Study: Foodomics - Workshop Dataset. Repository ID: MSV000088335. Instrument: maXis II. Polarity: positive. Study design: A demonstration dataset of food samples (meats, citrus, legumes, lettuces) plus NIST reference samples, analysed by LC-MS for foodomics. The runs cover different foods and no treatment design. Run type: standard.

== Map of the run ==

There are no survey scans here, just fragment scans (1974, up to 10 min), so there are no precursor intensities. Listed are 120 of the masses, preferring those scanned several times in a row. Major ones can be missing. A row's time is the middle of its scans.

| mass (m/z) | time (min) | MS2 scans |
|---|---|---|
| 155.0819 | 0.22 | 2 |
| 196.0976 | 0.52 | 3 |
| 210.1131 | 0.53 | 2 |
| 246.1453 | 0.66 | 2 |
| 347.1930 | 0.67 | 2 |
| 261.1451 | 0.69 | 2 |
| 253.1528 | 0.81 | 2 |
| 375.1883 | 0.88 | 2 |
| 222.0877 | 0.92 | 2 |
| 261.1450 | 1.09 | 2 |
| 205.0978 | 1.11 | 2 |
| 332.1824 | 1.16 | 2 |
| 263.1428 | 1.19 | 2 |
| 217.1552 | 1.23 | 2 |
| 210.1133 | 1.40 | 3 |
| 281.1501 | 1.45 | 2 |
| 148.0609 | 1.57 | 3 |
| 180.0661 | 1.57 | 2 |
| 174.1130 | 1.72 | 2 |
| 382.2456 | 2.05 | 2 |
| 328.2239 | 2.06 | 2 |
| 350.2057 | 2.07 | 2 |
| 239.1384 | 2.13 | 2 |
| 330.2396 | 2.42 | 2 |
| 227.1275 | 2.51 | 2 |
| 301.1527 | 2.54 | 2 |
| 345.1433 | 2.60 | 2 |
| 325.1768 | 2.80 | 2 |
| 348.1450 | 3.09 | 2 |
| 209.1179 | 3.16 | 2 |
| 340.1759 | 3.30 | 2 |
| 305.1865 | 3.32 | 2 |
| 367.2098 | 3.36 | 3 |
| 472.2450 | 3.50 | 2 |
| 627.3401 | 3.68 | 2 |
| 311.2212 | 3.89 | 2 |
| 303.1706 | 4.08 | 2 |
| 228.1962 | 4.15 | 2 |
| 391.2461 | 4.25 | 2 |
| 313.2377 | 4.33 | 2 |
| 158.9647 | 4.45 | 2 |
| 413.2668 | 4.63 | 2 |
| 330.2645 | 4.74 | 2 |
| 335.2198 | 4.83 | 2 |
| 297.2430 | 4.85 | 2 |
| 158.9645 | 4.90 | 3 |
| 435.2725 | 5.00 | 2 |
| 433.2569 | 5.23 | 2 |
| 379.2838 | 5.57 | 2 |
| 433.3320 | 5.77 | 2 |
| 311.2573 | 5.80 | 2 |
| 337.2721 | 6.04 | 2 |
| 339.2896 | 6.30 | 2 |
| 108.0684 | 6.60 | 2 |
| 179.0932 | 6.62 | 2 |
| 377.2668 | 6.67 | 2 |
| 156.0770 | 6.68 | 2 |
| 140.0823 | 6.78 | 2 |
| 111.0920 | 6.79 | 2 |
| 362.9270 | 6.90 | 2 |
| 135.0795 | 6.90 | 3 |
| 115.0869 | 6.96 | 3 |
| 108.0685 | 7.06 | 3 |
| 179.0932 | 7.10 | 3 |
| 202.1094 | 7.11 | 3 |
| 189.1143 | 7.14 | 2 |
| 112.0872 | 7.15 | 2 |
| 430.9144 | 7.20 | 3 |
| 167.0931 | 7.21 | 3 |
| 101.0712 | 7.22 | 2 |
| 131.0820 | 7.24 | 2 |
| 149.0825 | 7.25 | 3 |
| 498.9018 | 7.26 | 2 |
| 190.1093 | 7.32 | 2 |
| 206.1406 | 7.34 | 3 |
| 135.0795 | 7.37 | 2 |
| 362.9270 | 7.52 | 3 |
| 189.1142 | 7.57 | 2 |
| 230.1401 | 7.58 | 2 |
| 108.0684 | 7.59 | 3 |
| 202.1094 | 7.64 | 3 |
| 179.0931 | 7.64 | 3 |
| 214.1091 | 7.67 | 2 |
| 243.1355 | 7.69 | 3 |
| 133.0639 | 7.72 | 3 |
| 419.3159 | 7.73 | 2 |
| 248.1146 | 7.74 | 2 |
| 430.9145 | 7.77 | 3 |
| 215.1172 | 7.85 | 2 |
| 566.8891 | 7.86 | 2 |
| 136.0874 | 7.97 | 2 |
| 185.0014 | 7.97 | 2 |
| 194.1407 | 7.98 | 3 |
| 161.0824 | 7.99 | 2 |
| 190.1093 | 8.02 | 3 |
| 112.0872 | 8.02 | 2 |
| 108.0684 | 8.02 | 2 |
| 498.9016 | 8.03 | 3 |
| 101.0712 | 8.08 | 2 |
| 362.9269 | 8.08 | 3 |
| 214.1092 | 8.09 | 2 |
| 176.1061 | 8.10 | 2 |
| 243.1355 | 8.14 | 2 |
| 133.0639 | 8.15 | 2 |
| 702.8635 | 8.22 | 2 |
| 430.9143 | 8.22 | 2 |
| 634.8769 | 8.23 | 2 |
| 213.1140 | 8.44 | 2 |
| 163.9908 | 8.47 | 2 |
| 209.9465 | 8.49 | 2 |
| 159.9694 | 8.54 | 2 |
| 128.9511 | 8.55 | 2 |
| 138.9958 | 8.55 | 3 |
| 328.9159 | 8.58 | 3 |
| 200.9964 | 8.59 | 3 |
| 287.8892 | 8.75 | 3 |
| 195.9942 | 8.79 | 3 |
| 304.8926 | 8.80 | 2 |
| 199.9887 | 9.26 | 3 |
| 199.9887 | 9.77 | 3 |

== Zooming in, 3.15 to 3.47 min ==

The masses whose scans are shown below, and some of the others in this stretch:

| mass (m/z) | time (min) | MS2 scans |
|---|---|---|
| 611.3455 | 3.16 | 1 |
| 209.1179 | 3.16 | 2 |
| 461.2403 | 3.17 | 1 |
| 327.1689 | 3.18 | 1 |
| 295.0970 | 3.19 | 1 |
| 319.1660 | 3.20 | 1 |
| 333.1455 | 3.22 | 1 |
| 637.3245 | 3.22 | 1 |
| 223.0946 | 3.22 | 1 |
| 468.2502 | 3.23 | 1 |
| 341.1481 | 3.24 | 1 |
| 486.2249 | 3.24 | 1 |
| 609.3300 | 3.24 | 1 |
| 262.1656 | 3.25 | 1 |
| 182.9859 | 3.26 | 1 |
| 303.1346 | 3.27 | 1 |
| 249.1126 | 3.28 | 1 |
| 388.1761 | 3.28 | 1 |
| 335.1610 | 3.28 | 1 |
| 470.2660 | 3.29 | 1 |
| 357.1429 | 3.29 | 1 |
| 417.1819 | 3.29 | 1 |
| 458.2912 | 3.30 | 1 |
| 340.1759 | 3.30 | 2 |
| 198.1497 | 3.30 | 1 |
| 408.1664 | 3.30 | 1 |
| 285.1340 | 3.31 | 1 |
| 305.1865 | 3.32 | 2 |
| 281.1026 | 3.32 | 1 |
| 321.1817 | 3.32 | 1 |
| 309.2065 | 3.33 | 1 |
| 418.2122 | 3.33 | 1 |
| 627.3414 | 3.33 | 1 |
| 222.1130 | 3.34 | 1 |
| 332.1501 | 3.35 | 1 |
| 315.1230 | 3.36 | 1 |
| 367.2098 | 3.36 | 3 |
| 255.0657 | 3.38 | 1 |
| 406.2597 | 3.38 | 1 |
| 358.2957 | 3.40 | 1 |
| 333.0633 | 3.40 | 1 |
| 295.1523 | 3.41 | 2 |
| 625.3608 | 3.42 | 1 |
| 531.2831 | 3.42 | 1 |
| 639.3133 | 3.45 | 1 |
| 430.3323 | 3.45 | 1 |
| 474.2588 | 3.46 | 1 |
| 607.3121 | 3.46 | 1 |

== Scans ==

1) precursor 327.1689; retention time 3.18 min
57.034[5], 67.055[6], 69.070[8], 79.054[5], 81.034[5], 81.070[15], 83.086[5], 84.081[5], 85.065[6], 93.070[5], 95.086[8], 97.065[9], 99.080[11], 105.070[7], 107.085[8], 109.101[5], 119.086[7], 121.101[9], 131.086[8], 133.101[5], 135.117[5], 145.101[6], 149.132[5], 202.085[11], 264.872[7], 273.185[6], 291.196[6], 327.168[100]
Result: Composition C17H24N2NaO3+; not identified further. This ion alone may not settle the call. Confidence 0.96.
Assigned peaks: m/z 57.034 C3H5O+; m/z 67.055 C5H7+; m/z 69.070 C5H9+; m/z 79.054 C6H7+; m/z 81.034 C5H5O+; m/z 81.070 C6H9+; m/z 83.086 C6H11+; m/z 84.081 C5H10N+; m/z 85.065 C5H9O+; m/z 93.070 C7H9+; m/z 95.086 C7H11+; m/z 97.065 C6H9O+; m/z 99.080 C6H11O+; m/z 105.070 C8H9+; m/z 107.085 C8H11+; m/z 109.101 C8H13+; m/z 119.086 C9H11+; m/z 121.101 C9H13+; m/z 131.086 C10H11+; m/z 133.101 C10H13+; m/z 135.117 C10H15+; m/z 145.101 C11H13+; m/z 149.132 C11H17+; m/z 202.085 C10H13NNaO2+; m/z 327.168 C17H24N2NaO3+ (precursor)

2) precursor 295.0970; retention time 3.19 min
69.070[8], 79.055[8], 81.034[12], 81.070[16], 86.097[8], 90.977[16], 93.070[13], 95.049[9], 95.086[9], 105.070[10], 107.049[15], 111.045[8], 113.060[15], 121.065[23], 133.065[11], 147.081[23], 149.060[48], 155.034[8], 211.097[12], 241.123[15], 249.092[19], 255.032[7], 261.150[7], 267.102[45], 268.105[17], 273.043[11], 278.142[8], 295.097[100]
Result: Precursor ion composition C18H15O4+; no structure assigned.
Assigned peaks: m/z 79.055 C6H7+; m/z 81.034 C5H5O+; m/z 81.070 C6H9+; m/z 93.070 C7H9+; m/z 95.049 C6H7O+; m/z 105.070 C8H9+; m/z 107.049 C7H7O+; m/z 111.045 C6H7O2+; m/z 113.060 C6H9O2+; m/z 121.065 C8H9O+; m/z 133.065 C9H9O+; m/z 147.081 C10H11O+; m/z 149.060 C9H9O2+; m/z 155.034 C7H7O4+; m/z 249.092 C17H13O2+ loss of CH2O2; m/z 267.102 C17H15O3+ loss of CO; m/z 295.097 C18H15O4+ (precursor)

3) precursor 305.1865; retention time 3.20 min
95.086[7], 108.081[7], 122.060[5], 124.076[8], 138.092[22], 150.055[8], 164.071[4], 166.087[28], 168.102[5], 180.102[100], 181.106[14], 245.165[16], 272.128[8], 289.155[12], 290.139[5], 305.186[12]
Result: Composition C17H25N2O3+; not identified further. Confidence 0.98.
Assigned peaks: m/z 95.086 C7H11+; m/z 108.081 C7H10N+; m/z 122.060 C7H8NO+; m/z 124.076 C7H10NO+; m/z 138.092 C8H12NO+; m/z 150.055 C8H8NO2+; m/z 164.071 C9H10NO2+; m/z 166.087 C9H12NO2+; m/z 168.102 C9H14NO2+; m/z 180.102 C10H14NO2+; m/z 245.165 C15H21N2O+ loss of C2H4O2; m/z 289.155 C16H21N2O3+ loss of CH4; m/z 305.186 C17H25N2O3+ (precursor)

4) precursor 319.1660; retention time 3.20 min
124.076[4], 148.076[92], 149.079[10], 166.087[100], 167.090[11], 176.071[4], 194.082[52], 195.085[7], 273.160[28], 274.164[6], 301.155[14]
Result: Likely formula C17H22N2O4 ([M+H]+, ion C17H23N2O4+). Confidence 0.96.
Assigned peaks: m/z 124.076 C7H10NO+; m/z 148.076 C9H10NO+; m/z 166.087 C9H12NO2+; m/z 176.071 C10H10NO2+; m/z 194.082 C10H12NO3+; m/z 273.160 C16H21N2O2+ loss of CH2O2; m/z 301.155 C17H21N2O3+ loss of H2O

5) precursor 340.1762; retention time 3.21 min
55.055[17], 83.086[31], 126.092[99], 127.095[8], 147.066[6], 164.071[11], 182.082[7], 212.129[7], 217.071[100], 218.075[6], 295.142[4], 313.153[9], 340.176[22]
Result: Ion formula probably C17H26NO6+. A better scan would help confirm this. Confidence 0.78.
Assigned peaks: m/z 55.055 C4H7+; m/z 83.086 C6H11+; m/z 126.092 C7H12NO+; m/z 147.066 C6H11O4+; m/z 164.071 C9H10NO2+; m/z 182.082 C9H12NO3+; m/z 212.129 C11H18NO3+; m/z 217.071 C9H13O6+; m/z 340.176 C17H26NO6+ (precursor)

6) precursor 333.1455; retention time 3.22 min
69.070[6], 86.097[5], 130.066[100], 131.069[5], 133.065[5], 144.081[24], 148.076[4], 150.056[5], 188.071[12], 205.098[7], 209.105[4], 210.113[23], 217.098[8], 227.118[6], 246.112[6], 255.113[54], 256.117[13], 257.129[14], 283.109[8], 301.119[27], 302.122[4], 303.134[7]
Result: Ion formula probably C17H21N2O5+. Confidence 0.63.
Assigned peaks: m/z 69.070 C5H9+; m/z 86.097 C5H12N+; m/z 130.066 C9H8N+; m/z 133.065 C9H9O+; m/z 144.081 C10H10N+; m/z 148.076 C9H10NO+; m/z 150.056 C8H8NO2+; m/z 188.071 C11H10NO2+; m/z 205.098 C11H13N2O2+; m/z 210.113 C11H16NO3+; m/z 217.098 C12H13N2O2+; m/z 227.118 C14H15N2O+; m/z 255.113 C15H15N2O2+ loss of C2H6O3; m/z 257.129 C15H17N2O2+ loss of C2H4O3; m/z 283.109 C16H15N2O3+; m/z 301.119 C16H17N2O4+ loss of CH4O; m/z 303.134 C16H19N2O4+ loss of CH2O

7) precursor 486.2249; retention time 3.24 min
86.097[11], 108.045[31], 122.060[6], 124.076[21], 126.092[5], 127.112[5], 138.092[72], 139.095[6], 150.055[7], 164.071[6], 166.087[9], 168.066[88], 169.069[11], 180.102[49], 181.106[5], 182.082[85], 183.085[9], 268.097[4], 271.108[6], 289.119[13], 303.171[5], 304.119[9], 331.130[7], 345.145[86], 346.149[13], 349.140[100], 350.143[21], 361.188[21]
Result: Low-mass fragments fit 168.066 C8H10NO3+, 138.092 C8H12NO+, 124.076 C7H10NO+, 122.060 C7H8NO+, 108.045 C6H6NO+, 86.097 C5H12N+. Formula candidates: C25H32N3O7+, score 0.40. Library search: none.

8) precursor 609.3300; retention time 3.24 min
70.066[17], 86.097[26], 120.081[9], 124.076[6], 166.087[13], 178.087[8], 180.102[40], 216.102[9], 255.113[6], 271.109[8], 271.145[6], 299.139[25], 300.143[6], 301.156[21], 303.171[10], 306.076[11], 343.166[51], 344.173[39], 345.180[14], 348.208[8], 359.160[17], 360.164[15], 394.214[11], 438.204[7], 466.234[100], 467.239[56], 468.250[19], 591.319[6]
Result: Likely formula C33H44N4O7 ([M+H]+, ion C33H45N4O7+). Confidence 0.95. Class: Tetrapyrroles and derivatives.
Assigned peaks: m/z 70.066 C4H8N+; m/z 86.097 C5H12N+; m/z 120.081 C8H10N+; m/z 124.076 C7H10NO+; m/z 166.087 C9H12NO2+; m/z 178.087 C10H12NO2+; m/z 180.102 C10H14NO2+; m/z 216.102 C13H14NO2+; m/z 255.113 C15H15N2O2+; m/z 271.109 C15H15N2O3+; m/z 271.145 C16H19N2O2+; m/z 299.139 C17H19N2O3+; m/z 301.156 C17H21N2O3+; m/z 303.171 C17H23N2O3+; m/z 306.076 C18H12NO4+; m/z 343.166 C19H23N2O4+; m/z 344.173 C16H26NO7+; m/z 345.180 C16H27NO7+•; m/z 348.208 C22H26N3O+; m/z 359.160 C19H23N2O5+; m/z 360.164 C14H24N4O7+•; m/z 394.214 C23H28N3O3+; m/z 438.204 C24H28N3O5+; m/z 466.234 C26H32N3O5+; m/z 468.250 C26H34N3O5+; m/z 591.319 C33H43N4O6+ loss of H2O

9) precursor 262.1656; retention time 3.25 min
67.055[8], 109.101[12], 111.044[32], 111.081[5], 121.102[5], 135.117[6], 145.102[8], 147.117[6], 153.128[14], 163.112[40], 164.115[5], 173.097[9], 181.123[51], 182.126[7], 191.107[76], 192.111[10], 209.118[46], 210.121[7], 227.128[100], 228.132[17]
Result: Likely formula C12H20O5 ([M+NH4]+, ion C12H24NO5+). Confidence 0.99.
Assigned peaks: m/z 67.055 C5H7+; m/z 109.101 C8H13+; m/z 111.044 C6H7O2+; m/z 111.081 C7H11O+; m/z 121.102 C9H13+; m/z 135.117 C10H15+; m/z 145.102 C11H13+; m/z 147.117 C11H15+; m/z 153.128 C10H17O+; m/z 163.112 C11H15O+; m/z 173.097 C12H13O+; m/z 181.123 C11H17O2+; m/z 191.107 C12H15O2+; m/z 209.118 C12H17O3+ loss of 2 H2O + NH3; m/z 227.128 C12H19O4+ loss of H2O + NH3

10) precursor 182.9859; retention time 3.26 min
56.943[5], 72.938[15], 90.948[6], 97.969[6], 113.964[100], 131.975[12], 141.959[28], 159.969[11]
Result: Reads as inorganic or metal-containing ion. Confidence 0.80.

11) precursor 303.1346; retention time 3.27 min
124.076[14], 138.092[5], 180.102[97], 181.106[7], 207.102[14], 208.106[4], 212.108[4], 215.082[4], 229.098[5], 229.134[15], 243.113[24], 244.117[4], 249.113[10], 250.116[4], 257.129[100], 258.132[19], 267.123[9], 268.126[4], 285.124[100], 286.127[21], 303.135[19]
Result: Composition C16H19N2O4+; not identified further. Confidence 0.99.
Assigned peaks: m/z 124.076 C7H10NO+; m/z 138.092 C8H12NO+; m/z 180.102 C10H14NO2+; m/z 207.102 C12H15O3+ loss of C4H4N2O; m/z 212.108 C14H14NO+ loss of C2H5NO3; m/z 215.082 C12H11N2O2+ loss of C4H8O2; m/z 229.098 C13H13N2O2+ loss of C3H6O2; m/z 229.134 C14H17N2O+ loss of C2H2O3; m/z 243.113 C14H15N2O2+ loss of C2H4O2; m/z 249.113 C14H17O4+ loss of C2H2N2; m/z 257.129 C15H17N2O2+ loss of CH2O2; m/z 285.124 C16H17N2O3+ loss of H2O; m/z 303.135 C16H19N2O4+ (precursor)

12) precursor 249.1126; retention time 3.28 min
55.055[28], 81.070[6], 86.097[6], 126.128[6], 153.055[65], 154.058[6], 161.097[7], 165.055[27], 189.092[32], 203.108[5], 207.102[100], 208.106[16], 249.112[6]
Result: Composition C14H17O4+; not identified further. Confidence 1.00.
Assigned peaks: m/z 55.055 C4H7+; m/z 81.070 C6H9+; m/z 153.055 C8H9O3+ loss of C6H8O; m/z 161.097 C11H13O+ loss of C3H4O3; m/z 165.055 C9H9O3+ loss of C5H8O; m/z 189.092 C12H13O2+ loss of C2H4O2; m/z 203.108 C13H15O2+ loss of CH2O2; m/z 207.102 C12H15O3+ loss of C2H2O; m/z 249.112 C14H17O4+ (precursor)

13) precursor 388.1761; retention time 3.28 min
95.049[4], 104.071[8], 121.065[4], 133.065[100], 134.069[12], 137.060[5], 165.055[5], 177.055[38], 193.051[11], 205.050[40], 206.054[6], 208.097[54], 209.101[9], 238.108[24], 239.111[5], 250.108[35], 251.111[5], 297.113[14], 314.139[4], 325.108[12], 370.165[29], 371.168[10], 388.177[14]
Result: Ion formula probably C21H26NO6+. Confidence 0.79.
Assigned peaks: m/z 95.049 C6H7O+; m/z 104.071 C4H10NO2+; m/z 121.065 C8H9O+; m/z 133.065 C9H9O+; m/z 137.060 C8H9O2+; m/z 165.055 C9H9O3+; m/z 177.055 C10H9O3+; m/z 193.051 C10H9O4+; m/z 205.050 C11H9O4+; m/z 208.097 C11H14NO3+; m/z 238.108 C12H16NO4+; m/z 250.108 C13H16NO4+; m/z 297.113 C18H17O4+ loss of C3H9NO2; m/z 314.139 C18H20NO4+ loss of C3H6O2; m/z 325.108 C19H17O5+; m/z 370.165 C21H24NO5+ loss of H2O; m/z 388.177 C21H26NO6+ (precursor)

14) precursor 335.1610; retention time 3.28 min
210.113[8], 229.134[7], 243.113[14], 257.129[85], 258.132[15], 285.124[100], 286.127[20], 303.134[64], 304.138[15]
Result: Likely formula C17H22N2O5 ([M+H]+, ion C17H23N2O5+). Confidence 0.99.
Assigned peaks: m/z 210.113 C11H16NO3+; m/z 229.134 C14H17N2O+; m/z 243.113 C14H15N2O2+ loss of C3H8O3; m/z 257.129 C15H17N2O2+ loss of C2H6O3; m/z 285.124 C16H17N2O3+; m/z 303.134 C16H19N2O4+ loss of CH4O

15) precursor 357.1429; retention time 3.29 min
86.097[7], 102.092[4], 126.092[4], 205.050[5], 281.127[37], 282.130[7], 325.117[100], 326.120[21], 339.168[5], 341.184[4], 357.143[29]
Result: Elutes with scan 14, and together they fit one molecule, C17H22N2O5, as [M+H]+ there and [M+Na]+ here. So this ion is probably C17H22N2NaO5+.
Assigned peaks: m/z 86.097 C5H12N+; m/z 102.092 C5H12NO+; m/z 126.092 C7H12NO+; m/z 205.050 C11H9O4+; m/z 281.127 C15H18N2NaO2+ loss of C2H4O3; m/z 325.117 C16H18N2NaO4+ loss of CH4O; m/z 357.143 C17H22N2NaO5+ (precursor)

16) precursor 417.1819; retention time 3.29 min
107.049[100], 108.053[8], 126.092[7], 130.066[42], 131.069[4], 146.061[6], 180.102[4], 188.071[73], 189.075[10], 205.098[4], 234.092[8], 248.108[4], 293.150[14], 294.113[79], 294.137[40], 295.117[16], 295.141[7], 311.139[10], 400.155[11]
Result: Likely formula C25H24N2O4 ([M+H]+, ion C25H25N2O4+). Confidence 0.96.
Assigned peaks: m/z 107.049 C7H7O+; m/z 126.092 C7H12NO+; m/z 130.066 C9H8N+; m/z 146.061 C9H8NO+; m/z 180.102 C10H14NO2+; m/z 188.071 C11H10NO2+; m/z 205.098 C11H13N2O2+; m/z 234.092 C16H12NO+; m/z 248.108 C17H14NO+; m/z 294.113 C18H16NO3+; m/z 294.137 C18H18N2O2+•; m/z 311.139 C18H19N2O3+; m/z 400.155 C25H22NO4+ loss of NH3

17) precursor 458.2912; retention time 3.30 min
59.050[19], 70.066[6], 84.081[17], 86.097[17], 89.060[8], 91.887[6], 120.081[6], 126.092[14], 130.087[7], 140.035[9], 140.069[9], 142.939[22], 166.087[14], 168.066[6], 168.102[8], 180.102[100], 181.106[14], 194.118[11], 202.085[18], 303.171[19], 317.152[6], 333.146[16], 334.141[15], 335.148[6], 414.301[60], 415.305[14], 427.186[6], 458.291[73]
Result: Neutral losses: CO2 to 414.301. Formula candidates: C27H40NO5+, score 0.58. Assuming C27H40NO5+: peaks explained: 414.301 C26H40NO3+, 194.118 C11H16NO2+, 180.102 C10H14NO2+, 168.102 C9H14NO2+, 168.066 C8H10NO3+, 166.087 C9H12NO2+, 140.035 C6H6NO3+, 130.087 C6H12NO2+, 126.092 C7H12NO+, 120.081 C8H10N+, 86.097 C5H12N+, 84.081 C5H10N+, 70.066 C4H8N+, 59.050 C3H7O+. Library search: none.

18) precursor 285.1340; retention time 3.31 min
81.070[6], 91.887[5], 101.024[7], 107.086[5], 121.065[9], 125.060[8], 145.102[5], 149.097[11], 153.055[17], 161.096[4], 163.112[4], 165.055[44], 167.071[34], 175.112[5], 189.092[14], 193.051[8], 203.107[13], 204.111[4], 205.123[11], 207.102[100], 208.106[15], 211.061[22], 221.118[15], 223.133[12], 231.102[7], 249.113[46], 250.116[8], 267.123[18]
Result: Likely formula C14H20O6 ([M+H]+, ion C14H21O6+). Confidence 0.97.
Assigned peaks: m/z 81.070 C6H9+; m/z 101.024 C4H5O3+; m/z 107.086 C8H11+; m/z 121.065 C8H9O+; m/z 125.060 C7H9O2+; m/z 145.102 C11H13+; m/z 149.097 C10H13O+; m/z 153.055 C8H9O3+; m/z 161.096 C11H13O+; m/z 163.112 C11H15O+; m/z 165.055 C9H9O3+; m/z 167.071 C9H11O3+; m/z 175.112 C12H15O+; m/z 189.092 C12H13O2+; m/z 203.107 C13H15O2+; m/z 205.123 C13H17O2+ loss of CH4O4; m/z 207.102 C12H15O3+ loss of C2H6O3; m/z 211.061 C10H11O5+ loss of C4H10O; m/z 221.118 C13H17O3+ loss of CH2O2 + H2O; m/z 223.133 C13H19O3+ loss of CH2O3; m/z 231.102 C14H15O3+ loss of 3 H2O; m/z 249.113 C14H17O4+ loss of 2 H2O; m/z 267.123 C14H19O5+ loss of H2O
Ranked candidates for C14H20O6 [M+H]+: Cc1c(CCCC(C)O)oc(CCC(=O)O)c1C(=O)O 21%; something else 79%

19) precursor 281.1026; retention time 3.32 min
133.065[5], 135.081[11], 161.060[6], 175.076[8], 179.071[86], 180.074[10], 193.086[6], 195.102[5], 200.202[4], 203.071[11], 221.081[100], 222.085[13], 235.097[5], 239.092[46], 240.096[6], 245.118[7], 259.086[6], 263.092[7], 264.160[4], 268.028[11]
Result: Likely formula C14H16O6 ([M+H]+, ion C14H17O6+). Confidence 0.85.
Assigned peaks: m/z 133.065 C9H9O+; m/z 135.081 C9H11O+; m/z 161.060 C10H9O2+; m/z 175.076 C11H11O2+; m/z 179.071 C10H11O3+; m/z 193.086 C11H13O3+ loss of C3H4O3; m/z 195.102 C11H15O3+ loss of C3H2O3; m/z 203.071 C12H11O3+ loss of C2H6O3; m/z 221.081 C12H13O4+ loss of C2H4O2; m/z 235.097 C13H15O4+ loss of CH2O2; m/z 239.092 C12H15O5+ loss of C2H2O; m/z 263.092 C14H15O5+ loss of H2O

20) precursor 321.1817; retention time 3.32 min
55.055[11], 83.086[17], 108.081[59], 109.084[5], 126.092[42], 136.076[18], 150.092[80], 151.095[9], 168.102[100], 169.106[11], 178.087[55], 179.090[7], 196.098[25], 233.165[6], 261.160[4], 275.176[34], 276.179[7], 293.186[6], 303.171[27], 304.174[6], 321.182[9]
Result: Likely formula C17H24N2O4 ([M+H]+, ion C17H25N2O4+). Confidence 0.92.
Assigned peaks: m/z 55.055 C4H7+; m/z 83.086 C6H11+; m/z 108.081 C7H10N+; m/z 126.092 C7H12NO+; m/z 136.076 C8H10NO+; m/z 150.092 C9H12NO+; m/z 168.102 C9H14NO2+; m/z 178.087 C10H12NO2+; m/z 196.098 C10H14NO3+; m/z 233.165 C14H21N2O+ loss of C3H4O3; m/z 261.160 C15H21N2O2+ loss of C2H4O2; m/z 275.176 C16H23N2O2+ loss of CH2O2; m/z 293.186 C16H25N2O3+ loss of CO; m/z 303.171 C17H23N2O3+ loss of H2O; m/z 321.182 C17H25N2O4+ (precursor)

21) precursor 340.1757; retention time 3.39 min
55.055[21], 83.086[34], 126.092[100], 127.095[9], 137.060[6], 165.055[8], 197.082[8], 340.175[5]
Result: Ion formula probably C17H26NO6+. Confidence 0.86.
Assigned peaks: m/z 55.055 C4H7+; m/z 83.086 C6H11+; m/z 126.092 C7H12NO+; m/z 137.060 C8H9O2+; m/z 165.055 C9H9O3+; m/z 197.082 C10H13O4+; m/z 340.175 C17H26NO6+ (precursor)

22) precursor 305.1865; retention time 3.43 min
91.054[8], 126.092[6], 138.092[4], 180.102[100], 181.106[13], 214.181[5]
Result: Low-mass fragments fit 126.092 C7H12NO+, 91.054 C7H7+. Formula candidates: C17H25N2O3+, score 0.48. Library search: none.

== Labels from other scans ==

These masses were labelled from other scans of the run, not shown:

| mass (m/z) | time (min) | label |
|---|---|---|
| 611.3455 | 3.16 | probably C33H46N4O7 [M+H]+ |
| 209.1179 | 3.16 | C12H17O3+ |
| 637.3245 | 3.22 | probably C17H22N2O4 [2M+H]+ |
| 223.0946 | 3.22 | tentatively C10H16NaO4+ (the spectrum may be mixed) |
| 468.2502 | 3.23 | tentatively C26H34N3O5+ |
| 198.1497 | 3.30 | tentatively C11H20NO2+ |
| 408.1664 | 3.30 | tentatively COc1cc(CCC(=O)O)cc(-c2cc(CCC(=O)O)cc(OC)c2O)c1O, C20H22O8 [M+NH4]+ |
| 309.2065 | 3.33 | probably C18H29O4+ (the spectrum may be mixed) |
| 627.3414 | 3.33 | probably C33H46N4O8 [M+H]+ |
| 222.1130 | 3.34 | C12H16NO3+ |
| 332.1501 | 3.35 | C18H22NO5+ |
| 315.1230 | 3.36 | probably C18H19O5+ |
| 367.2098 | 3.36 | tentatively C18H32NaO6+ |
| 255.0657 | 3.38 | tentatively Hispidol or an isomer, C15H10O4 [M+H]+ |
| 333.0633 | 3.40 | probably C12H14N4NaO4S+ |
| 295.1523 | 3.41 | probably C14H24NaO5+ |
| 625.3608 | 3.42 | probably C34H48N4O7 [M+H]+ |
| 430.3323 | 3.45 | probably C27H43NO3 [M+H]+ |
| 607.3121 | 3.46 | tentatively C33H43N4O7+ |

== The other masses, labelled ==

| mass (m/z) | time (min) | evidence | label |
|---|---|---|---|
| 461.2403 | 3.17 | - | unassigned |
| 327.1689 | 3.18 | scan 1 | probably C17H24N2NaO3+ |
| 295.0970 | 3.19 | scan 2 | C18H15O4+ |
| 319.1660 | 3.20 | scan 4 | probably C17H22N2O4 [M+H]+ |
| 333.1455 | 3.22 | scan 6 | tentatively C17H21N2O5+ |
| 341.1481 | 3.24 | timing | probably [M+Na]+ of the molecule that gives 319.1660 (C17H22N2O4) |
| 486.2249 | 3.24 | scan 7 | unassigned |
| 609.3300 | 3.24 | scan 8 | probably C33H44N4O7 [M+H]+ |
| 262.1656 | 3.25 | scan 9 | probably C12H20O5 [M+NH4]+ |
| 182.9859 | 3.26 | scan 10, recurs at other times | probably an inorganic or metal-containing ion (perhaps background, or a peak's tail) |
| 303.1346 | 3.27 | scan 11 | C16H19N2O4+ |
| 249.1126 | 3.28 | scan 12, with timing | probably [M+H-2H2O]+ of the molecule that gives 285.1340 (C14H20O6) |
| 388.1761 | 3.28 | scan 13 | tentatively C21H26NO6+ |
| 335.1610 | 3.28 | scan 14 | probably C17H22N2O5 [M+H]+ |
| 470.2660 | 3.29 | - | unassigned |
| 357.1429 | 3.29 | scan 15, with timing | probably [M+Na]+ of the molecule that gives 335.1610 (C17H22N2O5) |
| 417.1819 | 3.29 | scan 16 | probably C25H24N2O4 [M+H]+ |
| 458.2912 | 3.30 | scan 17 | unassigned |
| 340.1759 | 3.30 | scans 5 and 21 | tentatively C17H26NO6+ |
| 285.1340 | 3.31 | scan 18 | probably C14H20O6 [M+H]+ |
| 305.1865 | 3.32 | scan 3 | C17H25N2O3+ |
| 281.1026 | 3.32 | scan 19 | probably C14H16O6 [M+H]+ |
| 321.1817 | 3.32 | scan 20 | probably C17H24N2O4 [M+H]+ |
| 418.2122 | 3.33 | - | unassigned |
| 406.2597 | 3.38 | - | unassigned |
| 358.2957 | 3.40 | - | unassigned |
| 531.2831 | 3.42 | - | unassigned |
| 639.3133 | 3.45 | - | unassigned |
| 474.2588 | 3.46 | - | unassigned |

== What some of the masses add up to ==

- At 3.20 min, 2 masses probably come from one molecule, C17H22N2O4: 319.1660 [M+H]+ and 341.1481 [M+Na]+.
- At 3.28 min, 2 masses probably come from one molecule, C17H22N2O5: 335.1610 [M+H]+ and 357.1429 [M+Na]+.
- At 3.31 min, 2 masses probably come from one molecule, C14H20O6: 285.1340 [M+H]+ and 249.1126 [M+H-2H2O]+.